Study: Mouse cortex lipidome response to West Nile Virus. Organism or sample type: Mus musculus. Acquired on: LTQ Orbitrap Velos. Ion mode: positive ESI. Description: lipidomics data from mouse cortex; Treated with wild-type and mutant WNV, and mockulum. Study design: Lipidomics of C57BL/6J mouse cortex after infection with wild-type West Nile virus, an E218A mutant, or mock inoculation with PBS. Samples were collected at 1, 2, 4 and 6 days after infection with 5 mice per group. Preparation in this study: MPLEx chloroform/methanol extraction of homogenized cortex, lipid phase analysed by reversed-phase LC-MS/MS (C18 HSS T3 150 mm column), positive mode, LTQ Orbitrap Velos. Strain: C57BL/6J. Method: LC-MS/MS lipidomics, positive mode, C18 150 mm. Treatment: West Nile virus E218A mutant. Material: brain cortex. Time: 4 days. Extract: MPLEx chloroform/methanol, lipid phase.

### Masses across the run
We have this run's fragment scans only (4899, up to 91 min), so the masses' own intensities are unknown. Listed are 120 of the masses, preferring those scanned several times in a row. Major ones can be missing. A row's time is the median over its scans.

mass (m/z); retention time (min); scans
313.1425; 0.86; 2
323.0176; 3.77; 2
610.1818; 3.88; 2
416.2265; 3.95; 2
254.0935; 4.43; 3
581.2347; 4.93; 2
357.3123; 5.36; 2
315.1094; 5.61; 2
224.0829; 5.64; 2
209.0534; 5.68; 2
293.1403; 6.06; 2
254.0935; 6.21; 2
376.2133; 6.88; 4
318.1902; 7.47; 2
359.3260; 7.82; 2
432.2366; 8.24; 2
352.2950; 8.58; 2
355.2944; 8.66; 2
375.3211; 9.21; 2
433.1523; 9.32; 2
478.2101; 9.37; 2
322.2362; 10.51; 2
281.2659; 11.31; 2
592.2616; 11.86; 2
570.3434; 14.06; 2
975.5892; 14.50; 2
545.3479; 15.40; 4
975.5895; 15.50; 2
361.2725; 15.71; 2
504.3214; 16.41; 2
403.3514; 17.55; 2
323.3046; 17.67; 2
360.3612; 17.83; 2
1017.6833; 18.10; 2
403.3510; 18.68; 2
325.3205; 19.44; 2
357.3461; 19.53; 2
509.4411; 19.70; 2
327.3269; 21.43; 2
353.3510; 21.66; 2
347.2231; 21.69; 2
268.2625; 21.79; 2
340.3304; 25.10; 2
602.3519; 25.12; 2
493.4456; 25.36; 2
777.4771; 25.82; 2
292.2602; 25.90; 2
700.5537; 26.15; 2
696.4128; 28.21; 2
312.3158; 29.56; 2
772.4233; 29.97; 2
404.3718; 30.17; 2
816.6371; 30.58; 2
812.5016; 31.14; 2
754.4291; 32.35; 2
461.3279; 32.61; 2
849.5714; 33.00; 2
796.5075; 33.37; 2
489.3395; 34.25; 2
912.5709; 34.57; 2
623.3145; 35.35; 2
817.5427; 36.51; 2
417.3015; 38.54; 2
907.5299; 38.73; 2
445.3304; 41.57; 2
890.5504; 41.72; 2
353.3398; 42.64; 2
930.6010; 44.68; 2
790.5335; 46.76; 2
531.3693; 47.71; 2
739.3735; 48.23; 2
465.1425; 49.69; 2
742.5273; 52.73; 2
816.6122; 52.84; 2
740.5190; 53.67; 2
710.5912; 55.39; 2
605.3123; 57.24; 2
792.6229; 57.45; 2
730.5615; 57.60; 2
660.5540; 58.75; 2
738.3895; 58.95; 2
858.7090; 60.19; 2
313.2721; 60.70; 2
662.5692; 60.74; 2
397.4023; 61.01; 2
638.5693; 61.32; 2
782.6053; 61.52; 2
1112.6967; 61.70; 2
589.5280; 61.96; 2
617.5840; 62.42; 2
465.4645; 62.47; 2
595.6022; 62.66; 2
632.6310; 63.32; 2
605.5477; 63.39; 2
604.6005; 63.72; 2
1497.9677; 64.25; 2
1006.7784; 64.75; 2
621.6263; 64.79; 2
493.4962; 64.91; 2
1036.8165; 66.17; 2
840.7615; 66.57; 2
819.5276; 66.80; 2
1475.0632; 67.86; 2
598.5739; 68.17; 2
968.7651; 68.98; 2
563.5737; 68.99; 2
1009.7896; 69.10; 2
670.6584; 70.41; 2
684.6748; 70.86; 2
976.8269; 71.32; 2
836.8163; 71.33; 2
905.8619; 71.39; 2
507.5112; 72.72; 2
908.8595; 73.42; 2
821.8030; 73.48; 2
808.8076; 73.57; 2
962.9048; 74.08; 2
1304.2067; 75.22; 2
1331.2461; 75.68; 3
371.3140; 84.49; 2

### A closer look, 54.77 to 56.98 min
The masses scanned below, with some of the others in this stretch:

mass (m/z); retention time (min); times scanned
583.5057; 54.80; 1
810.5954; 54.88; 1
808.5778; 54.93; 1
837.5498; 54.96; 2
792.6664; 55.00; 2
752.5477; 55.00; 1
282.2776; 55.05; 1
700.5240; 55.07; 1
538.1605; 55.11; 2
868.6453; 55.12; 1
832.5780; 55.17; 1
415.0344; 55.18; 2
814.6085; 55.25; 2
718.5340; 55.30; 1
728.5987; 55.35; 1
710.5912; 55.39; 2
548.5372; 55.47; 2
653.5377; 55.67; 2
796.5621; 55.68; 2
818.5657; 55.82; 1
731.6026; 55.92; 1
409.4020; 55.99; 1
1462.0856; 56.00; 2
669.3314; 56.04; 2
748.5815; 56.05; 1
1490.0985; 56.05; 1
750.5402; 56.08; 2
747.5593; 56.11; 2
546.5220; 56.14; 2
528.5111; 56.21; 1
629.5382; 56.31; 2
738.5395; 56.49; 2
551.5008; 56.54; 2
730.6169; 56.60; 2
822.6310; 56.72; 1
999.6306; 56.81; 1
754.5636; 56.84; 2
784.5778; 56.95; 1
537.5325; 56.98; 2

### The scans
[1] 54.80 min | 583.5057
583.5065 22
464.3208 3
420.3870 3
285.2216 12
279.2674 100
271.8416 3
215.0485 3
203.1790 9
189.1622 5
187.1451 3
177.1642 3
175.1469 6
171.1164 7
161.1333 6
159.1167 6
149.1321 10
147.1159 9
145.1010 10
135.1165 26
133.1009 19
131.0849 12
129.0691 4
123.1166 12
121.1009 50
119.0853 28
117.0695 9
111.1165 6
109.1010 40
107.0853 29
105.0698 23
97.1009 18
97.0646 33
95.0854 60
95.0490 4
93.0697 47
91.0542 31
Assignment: Tentative composition C39H67O3+.
Annotated peaks:
  583.5065 C39H67O3+ (precursor)
  285.2216 C20H29O+
  279.2674 C19H35O+
  203.1790 C15H23+
  175.1469 C13H19+
  171.1164 C13H15+
  159.1167 C12H15+
  149.1321 C11H17+
  147.1159 C11H15+
  145.1010 C11H13+
  135.1165 C10H15+
  133.1009 C10H13+
  131.0849 C10H11+
  129.0691 C10H9+
  123.1166 C9H15+
  121.1009 C9H13+
  119.0853 C9H11+
  117.0695 C9H9+
  111.1165 C8H15+
  109.1010 C8H13+
  107.0853 C8H11+
  105.0698 C8H9+
  97.1009 C7H13+
  97.0646 C6H9O+
  95.0854 C7H11+
  95.0490 C6H7O+
  93.0697 C7H9+
  91.0542 C7H7+

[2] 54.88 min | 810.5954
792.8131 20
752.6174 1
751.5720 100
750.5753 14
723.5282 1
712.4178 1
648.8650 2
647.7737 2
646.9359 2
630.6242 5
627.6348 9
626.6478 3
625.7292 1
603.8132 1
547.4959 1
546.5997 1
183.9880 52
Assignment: Tentative composition C46H85NO8P+. Much of the strong signal is not assigned to this ion.

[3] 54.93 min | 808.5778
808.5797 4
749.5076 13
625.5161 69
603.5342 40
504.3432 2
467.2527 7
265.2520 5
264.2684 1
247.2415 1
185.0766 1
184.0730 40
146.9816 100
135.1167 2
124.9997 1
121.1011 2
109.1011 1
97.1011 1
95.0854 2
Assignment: Tentatively the lipid PC 36:2 (C44H84NO8P, [M+Na]+). A better scan would help confirm this.
Annotated peaks:
  808.5797 C44H84NNaO8P+ (precursor)
  749.5076 C41H75NaO8P+ loss of C3H9N
  603.5342 C39H71O4+
  467.2527 C23H41NaO6P+
  265.2520 C18H33O+
  146.9816 C2H5NaO4P+

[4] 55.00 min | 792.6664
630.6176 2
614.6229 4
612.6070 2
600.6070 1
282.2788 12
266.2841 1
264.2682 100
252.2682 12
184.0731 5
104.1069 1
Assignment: Tentatively the lipid HexCer 42:2;O2 (C48H91NO8, [M+H-H2O]+).
Annotated peaks:
  282.2788 C18H36NO+
  264.2682 C18H34N+
  252.2682 C17H34N+

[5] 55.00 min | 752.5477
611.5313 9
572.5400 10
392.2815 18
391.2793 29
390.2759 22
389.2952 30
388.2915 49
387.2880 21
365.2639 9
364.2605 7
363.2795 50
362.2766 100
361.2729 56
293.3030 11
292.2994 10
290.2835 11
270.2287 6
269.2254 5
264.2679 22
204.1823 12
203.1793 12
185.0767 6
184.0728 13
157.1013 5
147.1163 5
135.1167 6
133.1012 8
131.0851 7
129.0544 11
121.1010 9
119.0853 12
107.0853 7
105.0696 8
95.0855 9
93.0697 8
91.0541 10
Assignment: Composition C43H77NO7P+; not identified further. Class: Glycerophospholipids. The selected precursor is its M+2 isotope peak.

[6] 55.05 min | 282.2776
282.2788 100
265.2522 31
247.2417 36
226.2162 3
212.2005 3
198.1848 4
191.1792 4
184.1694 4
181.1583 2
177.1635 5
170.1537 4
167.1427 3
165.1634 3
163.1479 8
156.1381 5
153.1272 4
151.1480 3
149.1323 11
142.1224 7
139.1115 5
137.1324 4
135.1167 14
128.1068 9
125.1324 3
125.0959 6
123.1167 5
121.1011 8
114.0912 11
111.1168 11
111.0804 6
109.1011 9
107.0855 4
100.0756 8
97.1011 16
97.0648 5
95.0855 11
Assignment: Tentatively the lipid FA 18:1 amide (C18H35NO, [M+H]+).
Annotated peaks:
  282.2788 C18H36NO+ (precursor)
  265.2522 C18H33O+ loss of NH3
  247.2417 C18H31+ loss of H2O + NH3
  226.2162 C14H28NO+ loss of C4H8
  212.2005 C13H26NO+ loss of C5H10
  198.1848 C12H24NO+ loss of C6H12
  184.1694 C11H22NO+ loss of C7H14
  181.1583 C12H21O+
  170.1537 C10H20NO+
  167.1427 C11H19O+
  165.1634 C12H21+
  156.1381 C9H18NO+
  153.1272 C10H17O+
  151.1480 C11H19+
  149.1323 C11H17+
  142.1224 C8H16NO+
  139.1115 C9H15O+
  137.1324 C10H17+
  135.1167 C10H15+
  128.1068 C7H14NO+
  125.1324 C9H17+
  125.0959 C8H13O+
  123.1167 C9H15+
  121.1011 C9H13+
  114.0912 C6H12NO+
  111.1168 C8H15+
  111.0804 C7H11O+
  109.1011 C8H13+
  107.0855 C8H11+
  100.0756 C5H10NO+
  97.1011 C7H13+
  97.0648 C6H9O+
  95.0855 C7H11+

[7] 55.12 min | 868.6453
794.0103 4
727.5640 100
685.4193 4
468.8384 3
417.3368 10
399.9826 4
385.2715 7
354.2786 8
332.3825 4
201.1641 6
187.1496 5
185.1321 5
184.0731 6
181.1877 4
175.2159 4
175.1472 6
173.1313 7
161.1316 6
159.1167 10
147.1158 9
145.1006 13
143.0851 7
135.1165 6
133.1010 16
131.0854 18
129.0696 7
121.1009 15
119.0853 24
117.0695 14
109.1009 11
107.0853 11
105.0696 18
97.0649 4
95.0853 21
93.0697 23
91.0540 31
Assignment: Low-mass fragments fit 161.1316 C12H17+, 159.1167 C12H15+, 145.1006 C11H13+, 143.0851 C11H11+, 135.1165 C10H15+, 133.1010 C10H13+, 131.0854 C10H11+, 129.0696 C10H9+, 121.1009 C9H13+, 119.0853 C9H11+, 117.0695 C9H9+, 109.1009 C8H13+, 107.0853 C8H11+, 105.0696 C8H9+, 95.0853 C7H11+, 93.0697 C7H9+, 91.0540 C7H7+. Commonly read as 91.0540 (benzyl or tropylium), though other structures fit.

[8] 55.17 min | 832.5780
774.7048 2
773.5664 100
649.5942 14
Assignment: Tentative composition C46H84NNaO8P+. Class: Glycerophospholipids. A better scan would help confirm this.
Annotated peaks:
  773.5664 C44H81NNaO6P+•

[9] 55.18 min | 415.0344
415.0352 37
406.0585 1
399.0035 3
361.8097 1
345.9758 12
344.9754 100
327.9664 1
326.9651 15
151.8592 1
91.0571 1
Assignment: Reads as inorganic or metal-containing ion.

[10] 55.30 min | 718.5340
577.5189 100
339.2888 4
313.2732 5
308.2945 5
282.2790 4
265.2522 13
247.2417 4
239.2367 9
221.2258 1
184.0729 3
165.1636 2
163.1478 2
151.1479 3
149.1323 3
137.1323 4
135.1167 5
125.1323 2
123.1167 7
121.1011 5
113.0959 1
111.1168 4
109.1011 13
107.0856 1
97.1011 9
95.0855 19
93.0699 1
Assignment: Fragments are those of a phosphatidylethanolamine. Mass fits PE 34:1, C39H76NO8P, as [M+H]+.
Annotated peaks:
  577.5189 C37H69O4+
  313.2732 C19H37O3+
  308.2945 C20H38NO+
  265.2522 C18H33O+
  239.2367 C16H31O+
  135.1167 C10H15+
  123.1167 C9H15+
  121.1011 C9H13+
  109.1011 C8H13+
  97.1011 C7H13+
  95.0855 C7H11+

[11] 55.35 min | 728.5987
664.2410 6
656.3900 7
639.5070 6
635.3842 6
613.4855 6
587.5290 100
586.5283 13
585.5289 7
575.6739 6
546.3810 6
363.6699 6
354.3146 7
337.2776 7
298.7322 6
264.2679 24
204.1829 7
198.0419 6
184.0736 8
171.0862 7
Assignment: Tentative composition C42H82NO8+.

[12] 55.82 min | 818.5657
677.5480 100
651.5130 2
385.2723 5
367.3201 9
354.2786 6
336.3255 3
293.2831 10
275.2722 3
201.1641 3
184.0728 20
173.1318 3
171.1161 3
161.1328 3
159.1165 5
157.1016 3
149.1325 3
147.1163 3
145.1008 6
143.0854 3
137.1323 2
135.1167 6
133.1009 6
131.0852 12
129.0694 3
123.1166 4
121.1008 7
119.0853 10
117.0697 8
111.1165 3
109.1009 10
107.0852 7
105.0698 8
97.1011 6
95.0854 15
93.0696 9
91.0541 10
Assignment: Composition C47H81NO8P+; not identified further. Class: Glycerophospholipids.
Annotated peaks:
  677.5480 C45H73O4+
  385.2723 C25H37O3+
  367.3201 C23H43O3+
  354.2786 C24H36NO+
  293.2831 C20H37O+
  184.0728 C5H15NO4P+
  159.1165 C12H15+
  145.1008 C11H13+
  135.1167 C10H15+
  133.1009 C10H13+
  131.0852 C10H11+
  123.1166 C9H15+
  121.1008 C9H13+
  119.0853 C9H11+
  117.0697 C9H9+
  109.1009 C8H13+
  107.0852 C8H11+
  105.0698 C8H9+
  97.1011 C7H13+
  95.0854 C7H11+
  93.0696 C7H9+
  91.0541 C7H7+

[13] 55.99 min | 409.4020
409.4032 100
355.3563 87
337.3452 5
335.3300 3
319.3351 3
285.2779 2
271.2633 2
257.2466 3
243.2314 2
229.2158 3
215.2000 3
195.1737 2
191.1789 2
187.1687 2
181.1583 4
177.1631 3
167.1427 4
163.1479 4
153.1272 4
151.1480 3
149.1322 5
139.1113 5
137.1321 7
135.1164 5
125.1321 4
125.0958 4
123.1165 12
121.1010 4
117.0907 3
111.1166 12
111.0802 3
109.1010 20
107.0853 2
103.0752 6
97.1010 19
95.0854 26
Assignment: Level 4: C27H52O2 | [M+H]+.
Annotated peaks:
  409.4032 C27H53O2+ (precursor)
  355.3563 C23H47O2+ loss of C4H6
  337.3452 C23H45O+ loss of C4H8O
  181.1583 C12H21O+
  167.1427 C11H19O+
  163.1479 C12H19+
  153.1272 C10H17O+
  149.1322 C11H17+
  139.1113 C9H15O+
  137.1321 C10H17+
  135.1164 C10H15+
  125.1321 C9H17+
  125.0958 C8H13O+
  123.1165 C9H15+
  121.1010 C9H13+
  111.1166 C8H15+
  109.1010 C8H13+
  103.0752 C5H11O2+
  97.1010 C7H13+
  95.0854 C7H11+

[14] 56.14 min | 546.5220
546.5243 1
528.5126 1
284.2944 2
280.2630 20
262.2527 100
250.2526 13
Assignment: Composition C36H68NO2+; not identified further. Class: Fatty Acyls.
Annotated peaks:
  546.5243 C36H68NO2+ (precursor)
  280.2630 C18H34NO+
  262.2527 C18H32N+
  250.2526 C17H32N+

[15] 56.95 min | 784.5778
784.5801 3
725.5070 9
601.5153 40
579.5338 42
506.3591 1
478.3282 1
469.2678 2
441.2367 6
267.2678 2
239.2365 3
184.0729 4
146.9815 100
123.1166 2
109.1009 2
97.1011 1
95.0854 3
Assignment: Tentative composition C42H84NNaO8P+. Class: Glycerophospholipids.
Annotated peaks:
  784.5801 C42H84NNaO8P+ (precursor)
  725.5070 C39H75NaO8P+ loss of C3H9N
  601.5153 C37H70NaO4+
  441.2367 C21H39NaO6P+
  146.9815 C2H5NaO4P+

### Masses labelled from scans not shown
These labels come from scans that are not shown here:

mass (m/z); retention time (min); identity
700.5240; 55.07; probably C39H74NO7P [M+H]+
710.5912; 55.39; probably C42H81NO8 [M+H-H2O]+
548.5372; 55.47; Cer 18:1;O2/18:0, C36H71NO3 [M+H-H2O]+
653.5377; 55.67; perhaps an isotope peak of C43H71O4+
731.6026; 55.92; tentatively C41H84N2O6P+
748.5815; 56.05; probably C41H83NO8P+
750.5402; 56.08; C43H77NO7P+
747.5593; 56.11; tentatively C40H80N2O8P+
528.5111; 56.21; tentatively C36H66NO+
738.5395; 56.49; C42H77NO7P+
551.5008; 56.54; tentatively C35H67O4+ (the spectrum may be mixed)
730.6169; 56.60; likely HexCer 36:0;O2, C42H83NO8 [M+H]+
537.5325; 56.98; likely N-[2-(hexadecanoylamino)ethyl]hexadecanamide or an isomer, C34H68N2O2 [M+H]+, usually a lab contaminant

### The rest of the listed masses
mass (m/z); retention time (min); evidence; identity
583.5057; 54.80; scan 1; tentatively C39H67O3+
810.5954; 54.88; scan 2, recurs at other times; tentatively C46H85NO8P+ (the spectrum may be mixed) (perhaps background, or a peak's tail)
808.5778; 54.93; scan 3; tentatively PC 36:2, C44H84NO8P [M+Na]+
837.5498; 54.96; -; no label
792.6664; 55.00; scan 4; tentatively HexCer 42:2;O2, C48H91NO8 [M+H-H2O]+
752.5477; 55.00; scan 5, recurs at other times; perhaps an isotope peak of C43H77NO7P+ (perhaps background, or a peak's tail)
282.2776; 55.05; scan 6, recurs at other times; tentatively FA 18:1 amide, C18H35NO [M+H]+, usually a lab contaminant (perhaps background, or a peak's tail)
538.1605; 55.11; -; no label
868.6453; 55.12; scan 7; no label
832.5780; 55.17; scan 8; tentatively C46H84NNaO8P+
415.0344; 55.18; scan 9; probably an inorganic or metal-containing ion
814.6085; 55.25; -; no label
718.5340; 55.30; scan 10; PE 34:1, C39H76NO8P [M+H]+
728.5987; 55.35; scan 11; tentatively C42H82NO8+
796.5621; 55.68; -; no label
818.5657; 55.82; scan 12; C47H81NO8P+
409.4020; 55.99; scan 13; probably C27H52O2 [M+H]+
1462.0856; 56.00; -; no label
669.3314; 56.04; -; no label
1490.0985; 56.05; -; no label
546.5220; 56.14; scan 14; C36H68NO2+
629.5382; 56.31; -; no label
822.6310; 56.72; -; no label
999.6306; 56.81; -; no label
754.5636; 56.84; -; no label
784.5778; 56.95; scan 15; tentatively C42H84NNaO8P+